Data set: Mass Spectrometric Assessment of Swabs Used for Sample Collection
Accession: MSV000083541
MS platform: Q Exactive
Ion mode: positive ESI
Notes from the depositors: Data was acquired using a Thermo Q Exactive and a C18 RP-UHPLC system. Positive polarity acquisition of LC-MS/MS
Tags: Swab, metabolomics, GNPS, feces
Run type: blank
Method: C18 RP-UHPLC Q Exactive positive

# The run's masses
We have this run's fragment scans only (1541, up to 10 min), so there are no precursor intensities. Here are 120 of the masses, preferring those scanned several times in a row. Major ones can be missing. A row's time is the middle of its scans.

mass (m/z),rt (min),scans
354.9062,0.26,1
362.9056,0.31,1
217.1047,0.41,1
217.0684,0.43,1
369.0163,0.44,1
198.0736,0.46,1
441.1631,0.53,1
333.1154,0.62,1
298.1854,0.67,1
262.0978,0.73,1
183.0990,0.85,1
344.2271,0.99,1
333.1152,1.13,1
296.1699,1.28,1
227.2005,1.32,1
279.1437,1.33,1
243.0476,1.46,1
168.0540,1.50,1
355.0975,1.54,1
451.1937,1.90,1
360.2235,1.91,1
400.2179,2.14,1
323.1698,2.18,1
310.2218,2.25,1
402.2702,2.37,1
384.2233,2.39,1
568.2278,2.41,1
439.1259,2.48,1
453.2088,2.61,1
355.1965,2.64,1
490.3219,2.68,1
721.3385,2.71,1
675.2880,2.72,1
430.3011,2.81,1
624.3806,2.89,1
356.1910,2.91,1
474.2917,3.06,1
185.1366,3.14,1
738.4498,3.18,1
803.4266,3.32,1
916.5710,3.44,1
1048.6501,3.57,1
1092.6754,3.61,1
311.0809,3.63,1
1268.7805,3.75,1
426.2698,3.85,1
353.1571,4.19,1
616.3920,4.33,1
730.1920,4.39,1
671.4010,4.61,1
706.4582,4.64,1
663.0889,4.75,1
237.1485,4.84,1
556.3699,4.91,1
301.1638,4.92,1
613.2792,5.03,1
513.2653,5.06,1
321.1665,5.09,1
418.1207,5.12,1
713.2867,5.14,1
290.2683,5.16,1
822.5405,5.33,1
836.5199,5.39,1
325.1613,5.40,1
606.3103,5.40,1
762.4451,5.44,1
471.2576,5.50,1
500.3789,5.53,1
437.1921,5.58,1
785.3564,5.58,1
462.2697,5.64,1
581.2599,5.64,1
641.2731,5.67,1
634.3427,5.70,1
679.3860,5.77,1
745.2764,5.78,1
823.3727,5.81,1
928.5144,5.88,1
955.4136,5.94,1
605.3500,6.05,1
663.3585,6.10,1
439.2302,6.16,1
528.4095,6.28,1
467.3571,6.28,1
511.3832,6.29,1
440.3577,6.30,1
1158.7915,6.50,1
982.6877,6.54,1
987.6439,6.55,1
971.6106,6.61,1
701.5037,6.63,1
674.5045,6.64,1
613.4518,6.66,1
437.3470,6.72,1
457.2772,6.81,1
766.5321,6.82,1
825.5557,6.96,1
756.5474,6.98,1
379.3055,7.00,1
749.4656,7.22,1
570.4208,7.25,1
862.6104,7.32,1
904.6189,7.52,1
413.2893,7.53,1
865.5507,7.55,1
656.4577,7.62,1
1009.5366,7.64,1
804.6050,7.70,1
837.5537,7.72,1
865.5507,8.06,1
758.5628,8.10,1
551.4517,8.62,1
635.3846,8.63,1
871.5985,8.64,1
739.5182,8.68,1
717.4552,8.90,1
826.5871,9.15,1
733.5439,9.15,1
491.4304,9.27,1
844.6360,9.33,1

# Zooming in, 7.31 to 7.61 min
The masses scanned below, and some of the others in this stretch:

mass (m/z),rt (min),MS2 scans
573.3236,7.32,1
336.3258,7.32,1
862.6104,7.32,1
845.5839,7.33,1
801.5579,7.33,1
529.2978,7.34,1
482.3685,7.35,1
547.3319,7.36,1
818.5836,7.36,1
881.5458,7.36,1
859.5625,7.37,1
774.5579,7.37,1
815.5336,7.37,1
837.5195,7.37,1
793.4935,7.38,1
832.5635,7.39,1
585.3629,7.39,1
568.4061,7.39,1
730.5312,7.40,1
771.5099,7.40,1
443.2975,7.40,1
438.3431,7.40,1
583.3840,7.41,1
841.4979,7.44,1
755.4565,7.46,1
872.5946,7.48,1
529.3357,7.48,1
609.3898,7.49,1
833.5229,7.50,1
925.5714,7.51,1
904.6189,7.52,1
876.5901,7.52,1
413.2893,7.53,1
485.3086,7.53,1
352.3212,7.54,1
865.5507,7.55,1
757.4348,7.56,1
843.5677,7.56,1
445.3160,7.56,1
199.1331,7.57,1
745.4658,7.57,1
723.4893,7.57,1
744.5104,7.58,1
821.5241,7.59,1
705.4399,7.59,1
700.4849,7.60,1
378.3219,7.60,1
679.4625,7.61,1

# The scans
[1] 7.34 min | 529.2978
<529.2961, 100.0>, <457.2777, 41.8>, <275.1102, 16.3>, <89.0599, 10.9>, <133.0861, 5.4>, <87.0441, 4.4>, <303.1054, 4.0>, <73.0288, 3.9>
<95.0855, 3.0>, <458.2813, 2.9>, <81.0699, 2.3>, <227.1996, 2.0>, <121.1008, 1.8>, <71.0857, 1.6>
Likely formula C25H46O10 ([M+Na]+, ion C25H46NaO10+). Confidence 0.81.
Assigned peaks:
- m/z 529.2961 C25H46NaO10+ (precursor)
- m/z 457.2777 C22H42NaO8+ loss of C3H4O2
- m/z 303.1054 C11H20NaO8+
- m/z 275.1102 C10H20NaO7+
- m/z 121.1008 C9H13+
- m/z 95.0855 C7H11+
- m/z 89.0599 C4H9O2+
- m/z 87.0441 C4H7O2+
- m/z 81.0699 C6H9+
- m/z 73.0288 C3H5O2+

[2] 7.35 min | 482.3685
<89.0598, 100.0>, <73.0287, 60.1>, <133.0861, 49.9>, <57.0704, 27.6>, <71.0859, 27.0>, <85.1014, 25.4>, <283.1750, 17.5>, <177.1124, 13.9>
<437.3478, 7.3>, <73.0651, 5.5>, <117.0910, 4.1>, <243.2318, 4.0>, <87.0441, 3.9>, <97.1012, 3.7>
Likely formula C24H48O8 ([M+NH4]+, ion C24H52NO8+). Confidence 0.94.
Possible structures for C24H48O8 [M+NH4]+ (probability):
- CCCCCCCCCCCOCCOCCOCCOCCOCCOCCOC=O (in silico): 0.06
- CCCCCCCCCCCC(=O)OCCOCCOCCOCCOCCOCCO: 0.04
- not listed: 0.90
Assigned peaks:
- m/z 437.3478 C23H49O7+ loss of CH3NO
- m/z 283.1750 C12H27O7+ loss of C12H25NO
- m/z 243.2318 C15H31O2+
- m/z 117.0910 C6H13O2+
- m/z 89.0598 C4H9O2+
- m/z 85.1014 C6H13+
- m/z 73.0651 C4H9O+
- m/z 73.0287 C3H5O2+
- m/z 71.0859 C5H11+
- m/z 57.0704 C4H9+

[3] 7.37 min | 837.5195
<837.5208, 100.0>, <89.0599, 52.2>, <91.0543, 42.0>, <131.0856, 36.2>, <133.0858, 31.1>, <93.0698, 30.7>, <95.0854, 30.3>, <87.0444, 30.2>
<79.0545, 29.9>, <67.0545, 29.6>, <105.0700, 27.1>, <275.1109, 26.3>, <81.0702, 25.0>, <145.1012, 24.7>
Likely formula C40H78O16 ([M+Na]+, ion C40H78NaO16+). This ion alone may not settle the call. Confidence 0.89.
Assigned peaks:
- m/z 837.5208 C40H78NaO16+ (precursor)
- m/z 275.1109 C10H20NaO7+
- m/z 145.1012 C11H13+
- m/z 105.0700 C8H9+
- m/z 95.0854 C7H11+
- m/z 93.0698 C7H9+
- m/z 91.0543 C7H7+
- m/z 89.0599 C4H9O2+
- m/z 87.0444 C4H7O2+
- m/z 81.0702 C6H9+
- m/z 79.0545 C6H7+
- m/z 67.0545 C5H7+

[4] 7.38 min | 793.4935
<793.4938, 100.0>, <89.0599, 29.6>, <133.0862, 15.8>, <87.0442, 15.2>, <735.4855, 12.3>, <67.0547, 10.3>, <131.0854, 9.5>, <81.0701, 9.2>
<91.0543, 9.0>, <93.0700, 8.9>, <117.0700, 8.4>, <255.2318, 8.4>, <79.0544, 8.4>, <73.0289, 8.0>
Best ion formula, uncertain: C38H74NaO15+. This ion alone may not settle the call. Confidence 0.61.
Assigned peaks:
- m/z 793.4938 C38H74NaO15+ (precursor)
- m/z 735.4855 C36H72NaO13+ loss of C2H2O2
- m/z 255.2318 C16H31O2+
- m/z 117.0700 C9H9+
- m/z 93.0700 C7H9+
- m/z 91.0543 C7H7+
- m/z 89.0599 C4H9O2+
- m/z 87.0442 C4H7O2+
- m/z 81.0701 C6H9+
- m/z 79.0544 C6H7+
- m/z 73.0289 C3H5O2+
- m/z 67.0547 C5H7+

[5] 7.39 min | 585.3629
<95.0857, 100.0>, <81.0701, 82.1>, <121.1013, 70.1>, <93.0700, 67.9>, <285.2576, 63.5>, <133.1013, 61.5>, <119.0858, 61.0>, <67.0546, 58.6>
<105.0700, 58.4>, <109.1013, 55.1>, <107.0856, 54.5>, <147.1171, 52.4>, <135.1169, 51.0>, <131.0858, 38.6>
Candidate ion formulas, none certain: C31H53O10+ 0.81. Assuming C31H53O10+: assigned ions: 285.2576 C21H33+, 147.1171 C11H15+, 135.1169 C10H15+, 121.1013 C9H13+, 119.0858 C9H11+, 109.1013 C8H13+, 107.0856 C8H11+, 105.0700 C8H9+, 95.0857 C7H11+, 93.0700 C7H9+, 81.0701 C6H9+, 67.0546 C5H7+.

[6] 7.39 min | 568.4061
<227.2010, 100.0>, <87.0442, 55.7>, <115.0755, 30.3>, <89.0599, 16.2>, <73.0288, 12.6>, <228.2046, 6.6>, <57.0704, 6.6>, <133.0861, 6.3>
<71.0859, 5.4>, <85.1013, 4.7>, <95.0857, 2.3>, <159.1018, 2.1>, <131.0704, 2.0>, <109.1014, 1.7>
[M+NH4]+ of C28H54O10; a weak lead is CCCCCCCCCCCC(=O)OCCOCCOCCOCCOCCOCCOCCC(=O)OC or something close to it. Confidence 0.51. Class: Fatty Acyls.
Possible structures for C28H54O10 [M+NH4]+ (probability):
- CCCCCCCCCCCC(=O)OCCOCCOCCOCCOCCOCCOCCC(=O)OC: 0.41
- CCCCCCCCCCCC(=O)OCCOCCOCCOCCOCCOCCOCCOC(C)=O: 0.26
- not listed: 0.33
Assigned peaks:
- m/z 227.2010 C14H27O2+
- m/z 115.0755 C6H11O2+
- m/z 89.0599 C4H9O2+
- m/z 87.0442 C4H7O2+
- m/z 85.1013 C6H13+
- m/z 73.0288 C3H5O2+
- m/z 71.0859 C5H11+
- m/z 57.0704 C4H9+

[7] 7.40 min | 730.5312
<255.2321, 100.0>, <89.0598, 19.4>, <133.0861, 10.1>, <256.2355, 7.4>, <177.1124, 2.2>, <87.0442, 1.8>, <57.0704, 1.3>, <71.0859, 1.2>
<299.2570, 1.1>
[M+NH4]+ of C36H72O13; probably CCCCCCCCCCCCCC(=O)OCCOCCOCCOCCOCCOCCOCCOCCOCCOCCOCCO or a near isomer. Confidence 0.74.
Assigned peaks:
- m/z 255.2321 C16H31O2+
- m/z 89.0598 C4H9O2+

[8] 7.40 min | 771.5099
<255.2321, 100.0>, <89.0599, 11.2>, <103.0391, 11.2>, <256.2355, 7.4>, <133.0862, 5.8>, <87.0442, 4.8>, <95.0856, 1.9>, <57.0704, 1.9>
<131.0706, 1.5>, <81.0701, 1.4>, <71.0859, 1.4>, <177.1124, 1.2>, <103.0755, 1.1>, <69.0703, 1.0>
Best ion formula, uncertain: C38H75O15+. Confidence 0.60.
Possible structures for C38H74O15 [M+H]+ (probability):
- CCCCCCCCCCCCCC(=O)OCCOCCOCCOCCOCCOCCOCCOCCOCCOCCOCCOCC(=O)O (in silico): 0.19
- not listed: 0.81
Assigned peaks:
- m/z 255.2321 C16H31O2+
- m/z 103.0391 C4H7O3+
- m/z 89.0599 C4H9O2+
- m/z 87.0442 C4H7O2+

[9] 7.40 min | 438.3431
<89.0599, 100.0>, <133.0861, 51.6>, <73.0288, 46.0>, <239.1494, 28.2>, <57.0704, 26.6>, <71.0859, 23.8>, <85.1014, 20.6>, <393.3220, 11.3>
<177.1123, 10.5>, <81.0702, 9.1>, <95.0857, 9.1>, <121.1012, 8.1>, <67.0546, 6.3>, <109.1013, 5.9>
Likely formula C22H44O7 ([M+NH4]+, ion C22H48NO7+). Confidence 0.82.
Assigned peaks:
- m/z 393.3220 C21H45O6+ loss of CH3NO
- m/z 239.1494 C10H23O6+ loss of C12H25NO
- m/z 121.1012 C9H13+
- m/z 109.1013 C8H13+
- m/z 95.0857 C7H11+
- m/z 89.0599 C4H9O2+
- m/z 85.1014 C6H13+
- m/z 81.0702 C6H9+
- m/z 73.0288 C3H5O2+
- m/z 71.0859 C5H11+
- m/z 67.0546 C5H7+
- m/z 57.0704 C4H9+

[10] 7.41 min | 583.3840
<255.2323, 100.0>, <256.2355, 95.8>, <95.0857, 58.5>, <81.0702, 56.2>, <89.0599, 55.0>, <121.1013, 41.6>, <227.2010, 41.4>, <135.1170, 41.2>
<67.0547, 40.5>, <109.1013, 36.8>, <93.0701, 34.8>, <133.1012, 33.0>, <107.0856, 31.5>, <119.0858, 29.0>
Best ion formula, uncertain: C32H55O9+. Confidence 0.75.
Assigned peaks:
- m/z 255.2323 C16H31O2+
- m/z 227.2010 C14H27O2+
- m/z 135.1170 C10H15+
- m/z 121.1013 C9H13+
- m/z 119.0858 C9H11+
- m/z 109.1013 C8H13+
- m/z 107.0856 C8H11+
- m/z 95.0857 C7H11+
- m/z 93.0701 C7H9+
- m/z 81.0702 C6H9+
- m/z 67.0547 C5H7+

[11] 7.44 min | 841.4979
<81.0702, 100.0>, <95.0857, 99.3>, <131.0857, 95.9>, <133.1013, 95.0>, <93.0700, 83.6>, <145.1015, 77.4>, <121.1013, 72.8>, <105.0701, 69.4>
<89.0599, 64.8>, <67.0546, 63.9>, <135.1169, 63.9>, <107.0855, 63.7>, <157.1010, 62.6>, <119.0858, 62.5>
Low-mass fragments fit 157.1010 C12H13+, 145.1015 C11H13+, 135.1169 C10H15+, 121.1013 C9H13+, 119.0858 C9H11+, 107.0855 C8H11+, 105.0701 C8H9+, 95.0857 C7H11+, 93.0700 C7H9+, 89.0599 C4H9O2+, 81.0702 C6H9+, 67.0546 C5H7+.

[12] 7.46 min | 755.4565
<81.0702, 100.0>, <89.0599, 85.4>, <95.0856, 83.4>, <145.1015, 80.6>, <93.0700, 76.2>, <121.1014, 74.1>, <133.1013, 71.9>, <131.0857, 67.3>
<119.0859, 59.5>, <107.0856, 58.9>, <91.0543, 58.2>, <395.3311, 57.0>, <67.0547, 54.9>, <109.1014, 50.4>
Best ion formula, uncertain: C38H68NaO13+. This ion alone may not settle the call. Confidence 0.56.
Assigned peaks:
- m/z 395.3311 C28H43O+
- m/z 145.1015 C11H13+
- m/z 121.1014 C9H13+
- m/z 119.0859 C9H11+
- m/z 109.1014 C8H13+
- m/z 107.0856 C8H11+
- m/z 95.0856 C7H11+
- m/z 93.0700 C7H9+
- m/z 91.0543 C7H7+
- m/z 89.0599 C4H9O2+
- m/z 81.0702 C6H9+
- m/z 67.0547 C5H7+

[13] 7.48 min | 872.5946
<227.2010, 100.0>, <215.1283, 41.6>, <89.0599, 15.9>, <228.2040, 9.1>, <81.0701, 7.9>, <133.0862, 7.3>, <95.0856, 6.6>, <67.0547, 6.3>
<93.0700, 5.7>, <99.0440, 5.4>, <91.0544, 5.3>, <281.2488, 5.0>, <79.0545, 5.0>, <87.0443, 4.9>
Likely formula C43H82O16 ([M+NH4]+, ion C43H86NO16+). Confidence 0.74.
Possible structures for C43H82O16 [M+NH4]+ (probability):
- CCCCCCCCCCCC(=O)OCCOCCOCCOCCOCCOCCOCCOCCOCCOCCOCCOC(=O)CCCCCCCC(=O)O (in silico): 0.15
- not listed: 0.85
Assigned peaks:
- m/z 281.2488 C18H33O2+
- m/z 227.2010 C14H27O2+
- m/z 215.1283 C11H19O4+
- m/z 99.0440 C5H7O2+
- m/z 95.0856 C7H11+
- m/z 93.0700 C7H9+
- m/z 91.0544 C7H7+
- m/z 89.0599 C4H9O2+
- m/z 87.0443 C4H7O2+
- m/z 81.0701 C6H9+
- m/z 79.0545 C6H7+
- m/z 67.0547 C5H7+

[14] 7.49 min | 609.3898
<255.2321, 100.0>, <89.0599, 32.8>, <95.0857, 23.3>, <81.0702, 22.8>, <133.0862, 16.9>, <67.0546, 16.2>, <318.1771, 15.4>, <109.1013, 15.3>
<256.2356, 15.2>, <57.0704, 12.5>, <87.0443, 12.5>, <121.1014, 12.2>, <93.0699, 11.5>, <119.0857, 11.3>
Low-mass fragments fit 121.1014 C9H13+, 119.0857 C9H11+, 109.1013 C8H13+, 95.0857 C7H11+, 93.0699 C7H9+, 89.0599 C4H9O2+, 87.0443 C4H7O2+, 81.0702 C6H9+, 67.0546 C5H7+.

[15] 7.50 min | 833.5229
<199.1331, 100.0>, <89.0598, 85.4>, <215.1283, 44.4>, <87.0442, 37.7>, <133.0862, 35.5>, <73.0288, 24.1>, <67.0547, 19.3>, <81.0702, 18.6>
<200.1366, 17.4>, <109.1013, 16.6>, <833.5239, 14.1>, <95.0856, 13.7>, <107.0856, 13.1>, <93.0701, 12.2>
Likely formula C41H78O15 ([M+Na]+, ion C41H78NaO15+). This ion alone may not settle the call. Confidence 0.84.
Assigned peaks:
- m/z 833.5239 C41H78NaO15+ (precursor)
- m/z 215.1283 C11H19O4+
- m/z 199.1331 C11H19O3+
- m/z 109.1013 C8H13+
- m/z 107.0856 C8H11+
- m/z 95.0856 C7H11+
- m/z 93.0701 C7H9+
- m/z 89.0598 C4H9O2+
- m/z 87.0442 C4H7O2+
- m/z 81.0702 C6H9+
- m/z 73.0288 C3H5O2+
- m/z 67.0547 C5H7+

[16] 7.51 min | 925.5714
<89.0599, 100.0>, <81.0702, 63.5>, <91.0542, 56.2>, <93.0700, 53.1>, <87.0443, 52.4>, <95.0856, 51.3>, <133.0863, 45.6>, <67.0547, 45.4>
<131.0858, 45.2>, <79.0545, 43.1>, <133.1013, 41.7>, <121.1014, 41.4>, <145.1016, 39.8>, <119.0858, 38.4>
Low-mass fragments fit 145.1016 C11H13+, 121.1014 C9H13+, 119.0858 C9H11+, 95.0856 C7H11+, 93.0700 C7H9+, 91.0542 C7H7+, 89.0599 C4H9O2+, 87.0443 C4H7O2+, 81.0702 C6H9+, 79.0545 C6H7+, 67.0547 C5H7+.

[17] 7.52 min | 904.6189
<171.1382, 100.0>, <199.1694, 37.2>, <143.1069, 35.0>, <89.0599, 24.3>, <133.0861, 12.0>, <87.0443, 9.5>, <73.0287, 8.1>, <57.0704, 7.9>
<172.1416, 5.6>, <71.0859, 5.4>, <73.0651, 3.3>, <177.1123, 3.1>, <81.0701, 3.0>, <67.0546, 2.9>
Likely formula C44H86O17 ([M+NH4]+, ion C44H90NO17+). Confidence 0.93.
Assigned peaks:
- m/z 199.1694 C12H23O2+
- m/z 171.1382 C10H19O2+
- m/z 143.1069 C8H15O2+
- m/z 89.0599 C4H9O2+
- m/z 87.0443 C4H7O2+
- m/z 73.0287 C3H5O2+
- m/z 71.0859 C5H11+
- m/z 57.0704 C4H9+

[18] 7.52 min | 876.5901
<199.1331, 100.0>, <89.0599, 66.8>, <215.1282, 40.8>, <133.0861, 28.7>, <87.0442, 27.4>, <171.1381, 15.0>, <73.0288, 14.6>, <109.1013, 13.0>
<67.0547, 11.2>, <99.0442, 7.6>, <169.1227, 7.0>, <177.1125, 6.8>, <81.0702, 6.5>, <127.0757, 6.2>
Low-mass fragments fit 171.1381 C10H19O2+, 169.1227 C10H17O2+, 127.0757 C7H11O2+, 109.1013 C8H13+, 99.0442 C5H7O2+, 89.0599 C4H9O2+, 87.0442 C4H7O2+, 81.0702 C6H9+, 73.0288 C3H5O2+, 67.0547 C5H7+.

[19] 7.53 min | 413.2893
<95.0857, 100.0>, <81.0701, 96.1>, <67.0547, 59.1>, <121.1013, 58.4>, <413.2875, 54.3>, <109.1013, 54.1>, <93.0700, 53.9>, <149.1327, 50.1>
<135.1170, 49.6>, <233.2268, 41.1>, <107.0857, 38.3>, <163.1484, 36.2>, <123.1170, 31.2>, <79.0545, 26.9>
Losses from the precursor: C6H12O6 to 233.2268. Candidate ion formulas, none certain: C23H41O6+ 0.85. Assuming C23H41O6+: peaks explained: 233.2268 C17H29+, 163.1484 C12H19+, 149.1327 C11H17+, 135.1170 C10H15+, 123.1170 C9H15+, 121.1013 C9H13+, 109.1013 C8H13+, 107.0857 C8H11+, 95.0857 C7H11+, 93.0700 C7H9+, 81.0701 C6H9+, 79.0545 C6H7+, 67.0547 C5H7+.

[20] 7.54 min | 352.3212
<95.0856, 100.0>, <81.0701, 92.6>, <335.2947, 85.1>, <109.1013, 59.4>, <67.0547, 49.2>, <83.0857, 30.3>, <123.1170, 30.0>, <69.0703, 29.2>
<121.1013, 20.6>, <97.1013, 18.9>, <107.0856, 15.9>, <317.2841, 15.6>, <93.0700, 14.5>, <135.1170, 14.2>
A weak lead: FA 22:3, C22H38O2, [M+NH4]+. Confidence 0.54.
Assigned peaks:
- m/z 335.2947 C22H39O2+ loss of NH3
- m/z 317.2841 C22H37O+ loss of H2O + NH3
- m/z 135.1170 C10H15+
- m/z 123.1170 C9H15+
- m/z 121.1013 C9H13+
- m/z 109.1013 C8H13+
- m/z 107.0856 C8H11+
- m/z 97.1013 C7H13+
- m/z 95.0856 C7H11+
- m/z 93.0700 C7H9+
- m/z 83.0857 C6H11+
- m/z 81.0701 C6H9+
- m/z 69.0703 C5H9+
- m/z 67.0547 C5H7+

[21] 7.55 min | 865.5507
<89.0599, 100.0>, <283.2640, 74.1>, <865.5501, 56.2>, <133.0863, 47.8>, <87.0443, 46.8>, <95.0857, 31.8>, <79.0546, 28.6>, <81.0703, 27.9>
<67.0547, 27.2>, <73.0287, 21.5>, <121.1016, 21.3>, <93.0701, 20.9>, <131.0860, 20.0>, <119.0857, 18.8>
Likely formula C42H82O16 ([M+Na]+, ion C42H82NaO16+). This ion alone may not settle the call. Confidence 0.87.
Assigned peaks:
- m/z 865.5501 C42H82NaO16+ (precursor)
- m/z 283.2640 C18H35O2+
- m/z 121.1016 C9H13+
- m/z 119.0857 C9H11+
- m/z 95.0857 C7H11+
- m/z 93.0701 C7H9+
- m/z 89.0599 C4H9O2+
- m/z 87.0443 C4H7O2+
- m/z 81.0703 C6H9+
- m/z 79.0546 C6H7+
- m/z 73.0287 C3H5O2+
- m/z 67.0547 C5H7+

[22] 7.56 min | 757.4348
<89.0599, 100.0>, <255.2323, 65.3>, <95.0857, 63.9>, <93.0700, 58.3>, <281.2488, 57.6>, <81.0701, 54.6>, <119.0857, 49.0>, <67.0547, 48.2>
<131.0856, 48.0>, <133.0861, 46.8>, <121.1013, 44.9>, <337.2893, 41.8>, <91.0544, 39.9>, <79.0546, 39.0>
Low-mass fragments fit 121.1013 C9H13+, 119.0857 C9H11+, 95.0857 C7H11+, 93.0700 C7H9+, 91.0544 C7H7+, 89.0599 C4H9O2+, 81.0701 C6H9+, 79.0546 C6H7+, 67.0547 C5H7+. Candidate ion formulas, none certain: C37H66NaO14+ 0.20; C39H65O14+ 0.11.

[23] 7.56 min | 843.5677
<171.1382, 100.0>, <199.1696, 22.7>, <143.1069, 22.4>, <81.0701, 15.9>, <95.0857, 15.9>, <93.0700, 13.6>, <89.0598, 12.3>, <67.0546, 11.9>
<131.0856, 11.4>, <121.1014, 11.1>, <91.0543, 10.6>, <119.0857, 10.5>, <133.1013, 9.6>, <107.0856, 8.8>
Appears at about the same time as scan 21, and the two masses fit one molecule, C42H82O16, as [M+Na]+ there and [M+H]+ here. That would make the ion C42H83O16+.
Assigned peaks:
- m/z 199.1696 C12H23O2+
- m/z 171.1382 C10H19O2+
- m/z 143.1069 C8H15O2+
- m/z 121.1014 C9H13+
- m/z 119.0857 C9H11+
- m/z 107.0856 C8H11+
- m/z 95.0857 C7H11+
- m/z 93.0700 C7H9+
- m/z 91.0543 C7H7+
- m/z 89.0598 C4H9O2+
- m/z 81.0701 C6H9+
- m/z 67.0546 C5H7+

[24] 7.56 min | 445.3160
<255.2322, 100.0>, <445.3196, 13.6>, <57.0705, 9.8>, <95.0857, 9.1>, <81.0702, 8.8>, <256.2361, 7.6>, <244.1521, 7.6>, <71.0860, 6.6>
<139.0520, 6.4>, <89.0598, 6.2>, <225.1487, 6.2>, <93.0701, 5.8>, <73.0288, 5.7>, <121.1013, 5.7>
Candidate ion formulas, none certain: C24H45O7+ 0.62. Top candidate: [M+H]+ of C24H44O7. Assuming C24H45O7+: assigned ions: 255.2322 C16H31O2+, 225.1487 C13H21O3+, 121.1013 C9H13+, 95.0857 C7H11+, 93.0701 C7H9+, 81.0702 C6H9+, 73.0288 C3H5O2+, 71.0860 C5H11+, 57.0705 C4H9+.

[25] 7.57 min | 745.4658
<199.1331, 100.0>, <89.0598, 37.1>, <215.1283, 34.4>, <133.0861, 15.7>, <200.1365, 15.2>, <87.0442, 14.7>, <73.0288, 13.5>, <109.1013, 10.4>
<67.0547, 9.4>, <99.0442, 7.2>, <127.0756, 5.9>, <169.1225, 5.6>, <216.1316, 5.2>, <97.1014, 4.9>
Low-mass fragments fit 169.1225 C10H17O2+, 127.0756 C7H11O2+, 109.1013 C8H13+, 99.0442 C5H7O2+, 89.0598 C4H9O2+, 87.0442 C4H7O2+, 73.0288 C3H5O2+, 67.0547 C5H7+.

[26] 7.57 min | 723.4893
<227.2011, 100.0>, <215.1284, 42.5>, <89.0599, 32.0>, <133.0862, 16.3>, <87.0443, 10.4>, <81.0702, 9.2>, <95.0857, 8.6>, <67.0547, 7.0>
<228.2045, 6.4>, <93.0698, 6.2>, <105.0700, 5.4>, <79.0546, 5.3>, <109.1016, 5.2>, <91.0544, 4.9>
Best ion formula, uncertain: C37H71O13+. This ion alone may not settle the call. Confidence 0.74.
Assigned peaks:
- m/z 227.2011 C14H27O2+
- m/z 215.1284 C11H19O4+
- m/z 109.1016 C8H13+
- m/z 105.0700 C8H9+
- m/z 95.0857 C7H11+
- m/z 93.0698 C7H9+
- m/z 91.0544 C7H7+
- m/z 89.0599 C4H9O2+
- m/z 87.0443 C4H7O2+
- m/z 81.0702 C6H9+
- m/z 79.0546 C6H7+
- m/z 67.0547 C5H7+

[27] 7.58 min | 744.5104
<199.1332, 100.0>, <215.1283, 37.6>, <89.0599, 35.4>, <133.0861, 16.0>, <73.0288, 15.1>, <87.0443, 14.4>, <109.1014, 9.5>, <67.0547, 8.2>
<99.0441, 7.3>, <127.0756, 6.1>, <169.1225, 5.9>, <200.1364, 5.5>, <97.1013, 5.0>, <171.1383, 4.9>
Likely formula C36H70O14 ([M+NH4]+, ion C36H74NO14+). Confidence 0.82.
Assigned peaks:
- m/z 215.1283 C11H19O4+
- m/z 199.1332 C11H19O3+
- m/z 171.1383 C10H19O2+
- m/z 169.1225 C10H17O2+
- m/z 127.0756 C7H11O2+
- m/z 109.1014 C8H13+
- m/z 99.0441 C5H7O2+
- m/z 97.1013 C7H13+
- m/z 89.0599 C4H9O2+
- m/z 87.0443 C4H7O2+
- m/z 73.0288 C3H5O2+
- m/z 67.0547 C5H7+

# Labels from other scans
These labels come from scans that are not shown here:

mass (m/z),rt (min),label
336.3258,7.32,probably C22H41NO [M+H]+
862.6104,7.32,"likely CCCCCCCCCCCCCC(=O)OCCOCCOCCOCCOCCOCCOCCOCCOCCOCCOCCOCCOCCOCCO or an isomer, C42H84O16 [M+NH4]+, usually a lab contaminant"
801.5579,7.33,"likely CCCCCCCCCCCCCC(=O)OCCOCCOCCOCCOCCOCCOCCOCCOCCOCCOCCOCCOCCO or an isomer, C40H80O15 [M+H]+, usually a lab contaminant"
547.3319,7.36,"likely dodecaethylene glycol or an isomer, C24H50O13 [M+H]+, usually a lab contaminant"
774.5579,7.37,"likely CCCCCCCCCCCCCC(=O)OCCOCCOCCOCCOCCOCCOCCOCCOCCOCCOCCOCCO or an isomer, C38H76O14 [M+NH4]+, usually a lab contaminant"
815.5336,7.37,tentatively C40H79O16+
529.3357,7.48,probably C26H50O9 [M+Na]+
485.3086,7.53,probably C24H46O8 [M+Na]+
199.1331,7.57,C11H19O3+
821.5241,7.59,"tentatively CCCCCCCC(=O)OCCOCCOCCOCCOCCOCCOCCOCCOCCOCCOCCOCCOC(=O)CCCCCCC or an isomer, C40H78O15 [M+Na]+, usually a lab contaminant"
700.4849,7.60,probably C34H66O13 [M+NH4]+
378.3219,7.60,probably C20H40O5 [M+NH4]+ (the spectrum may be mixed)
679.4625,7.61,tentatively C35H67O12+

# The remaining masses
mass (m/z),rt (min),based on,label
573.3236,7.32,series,"probably a PEG-type polymer or detergent, one of a series 44.026 Da apart in neutral mass"
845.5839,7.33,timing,"probably [M+H]+ of the molecule that gives 862.6104 (C42H84O16), usually a lab contaminant"
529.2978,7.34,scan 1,"probably C25H46O10 [M+Na]+, in a PEG-type series, so probably a contaminant"
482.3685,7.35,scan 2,probably C24H48O8 [M+NH4]+
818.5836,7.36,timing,"probably [M+NH4]+ of the molecule that gives 801.5579 (C40H80O15), usually a lab contaminant"
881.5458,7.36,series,"probably a PEG-type polymer or detergent, one of a series 44.026 Da apart in neutral mass"
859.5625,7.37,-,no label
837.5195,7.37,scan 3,"probably C40H78O16 [M+Na]+, in a PEG-type series, so probably a contaminant"
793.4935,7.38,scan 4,"tentatively C38H74NaO15+, in a PEG-type series, so probably a contaminant"
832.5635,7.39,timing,"probably [M+NH4]+ of the molecule that gives 837.5195 (C40H78O16), in a PEG-type series, so probably a contaminant"
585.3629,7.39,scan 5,no label
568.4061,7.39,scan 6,"tentatively CCCCCCCCCCCC(=O)OCCOCCOCCOCCOCCOCCOCCC(=O)OC or an isomer, C28H54O10 [M+NH4]+, usually a lab contaminant"
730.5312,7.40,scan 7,"likely CCCCCCCCCCCCCC(=O)OCCOCCOCCOCCOCCOCCOCCOCCOCCOCCOCCO or an isomer, C36H72O13 [M+NH4]+, usually a lab contaminant"
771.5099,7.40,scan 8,tentatively C38H75O15+
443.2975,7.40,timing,probably [M+Na]+ of the molecule that gives 438.3431 (C22H44O7)
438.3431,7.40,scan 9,probably C22H44O7 [M+NH4]+
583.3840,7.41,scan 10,tentatively C32H55O9+
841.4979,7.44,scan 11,no label
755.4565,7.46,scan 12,tentatively C38H68NaO13+
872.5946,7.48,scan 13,probably C43H82O16 [M+NH4]+
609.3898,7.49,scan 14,no label
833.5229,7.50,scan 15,probably C41H78O15 [M+Na]+
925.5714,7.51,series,"probably a PEG-type polymer or detergent, one of a series 44.026 Da apart in neutral mass"
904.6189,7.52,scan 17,probably C44H86O17 [M+NH4]+
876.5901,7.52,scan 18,no label
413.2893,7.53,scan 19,no label
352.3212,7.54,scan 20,"tentatively FA 22:3, C22H38O2 [M+NH4]+"
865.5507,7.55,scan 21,probably C42H82O16 [M+Na]+
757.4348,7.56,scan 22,no label
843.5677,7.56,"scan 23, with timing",probably [M+H]+ of the molecule that gives 865.5507 (C42H82O16)
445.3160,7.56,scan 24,no label
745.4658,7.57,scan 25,no label
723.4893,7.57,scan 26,tentatively C37H71O13+
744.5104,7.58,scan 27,probably C36H70O14 [M+NH4]+
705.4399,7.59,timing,probably [M+Na]+ of the molecule that gives 700.4849 (C34H66O13)

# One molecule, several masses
- At 7.32 min, 2 masses probably come from one molecule, likely CCCCCCCCCCCCCC(=O)OCCOCCOCCOCCOCCOCCOCCOCCOCCOCCOCCOCCOCCOCCO or an isomer (C42H84O16), usually a lab contaminant: 862.6104 [M+NH4]+ and 845.5839 [M+H]+.
- At 7.33 min, 2 masses probably come from one molecule, likely CCCCCCCCCCCCCC(=O)OCCOCCOCCOCCOCCOCCOCCOCCOCCOCCOCCOCCOCCO or an isomer (C40H80O15), usually a lab contaminant: 801.5579 [M+H]+ and 818.5836 [M+NH4]+.
- At 7.37 min, 2 masses probably come from one molecule, C40H78O16, in a PEG-type series, so probably a contaminant: 837.5195 [M+Na]+ and 832.5635 [M+NH4]+.
- At 7.40 min, 2 masses probably come from one molecule, C22H44O7: 438.3431 [M+NH4]+ and 443.2975 [M+Na]+.
- At 7.55 min, 2 masses probably come from one molecule, C42H82O16: 865.5507 [M+Na]+ and 843.5677 [M+H]+.
- At 7.60 min, 2 masses probably come from one molecule, C34H66O13: 700.4849 [M+NH4]+ and 705.4399 [M+Na]+.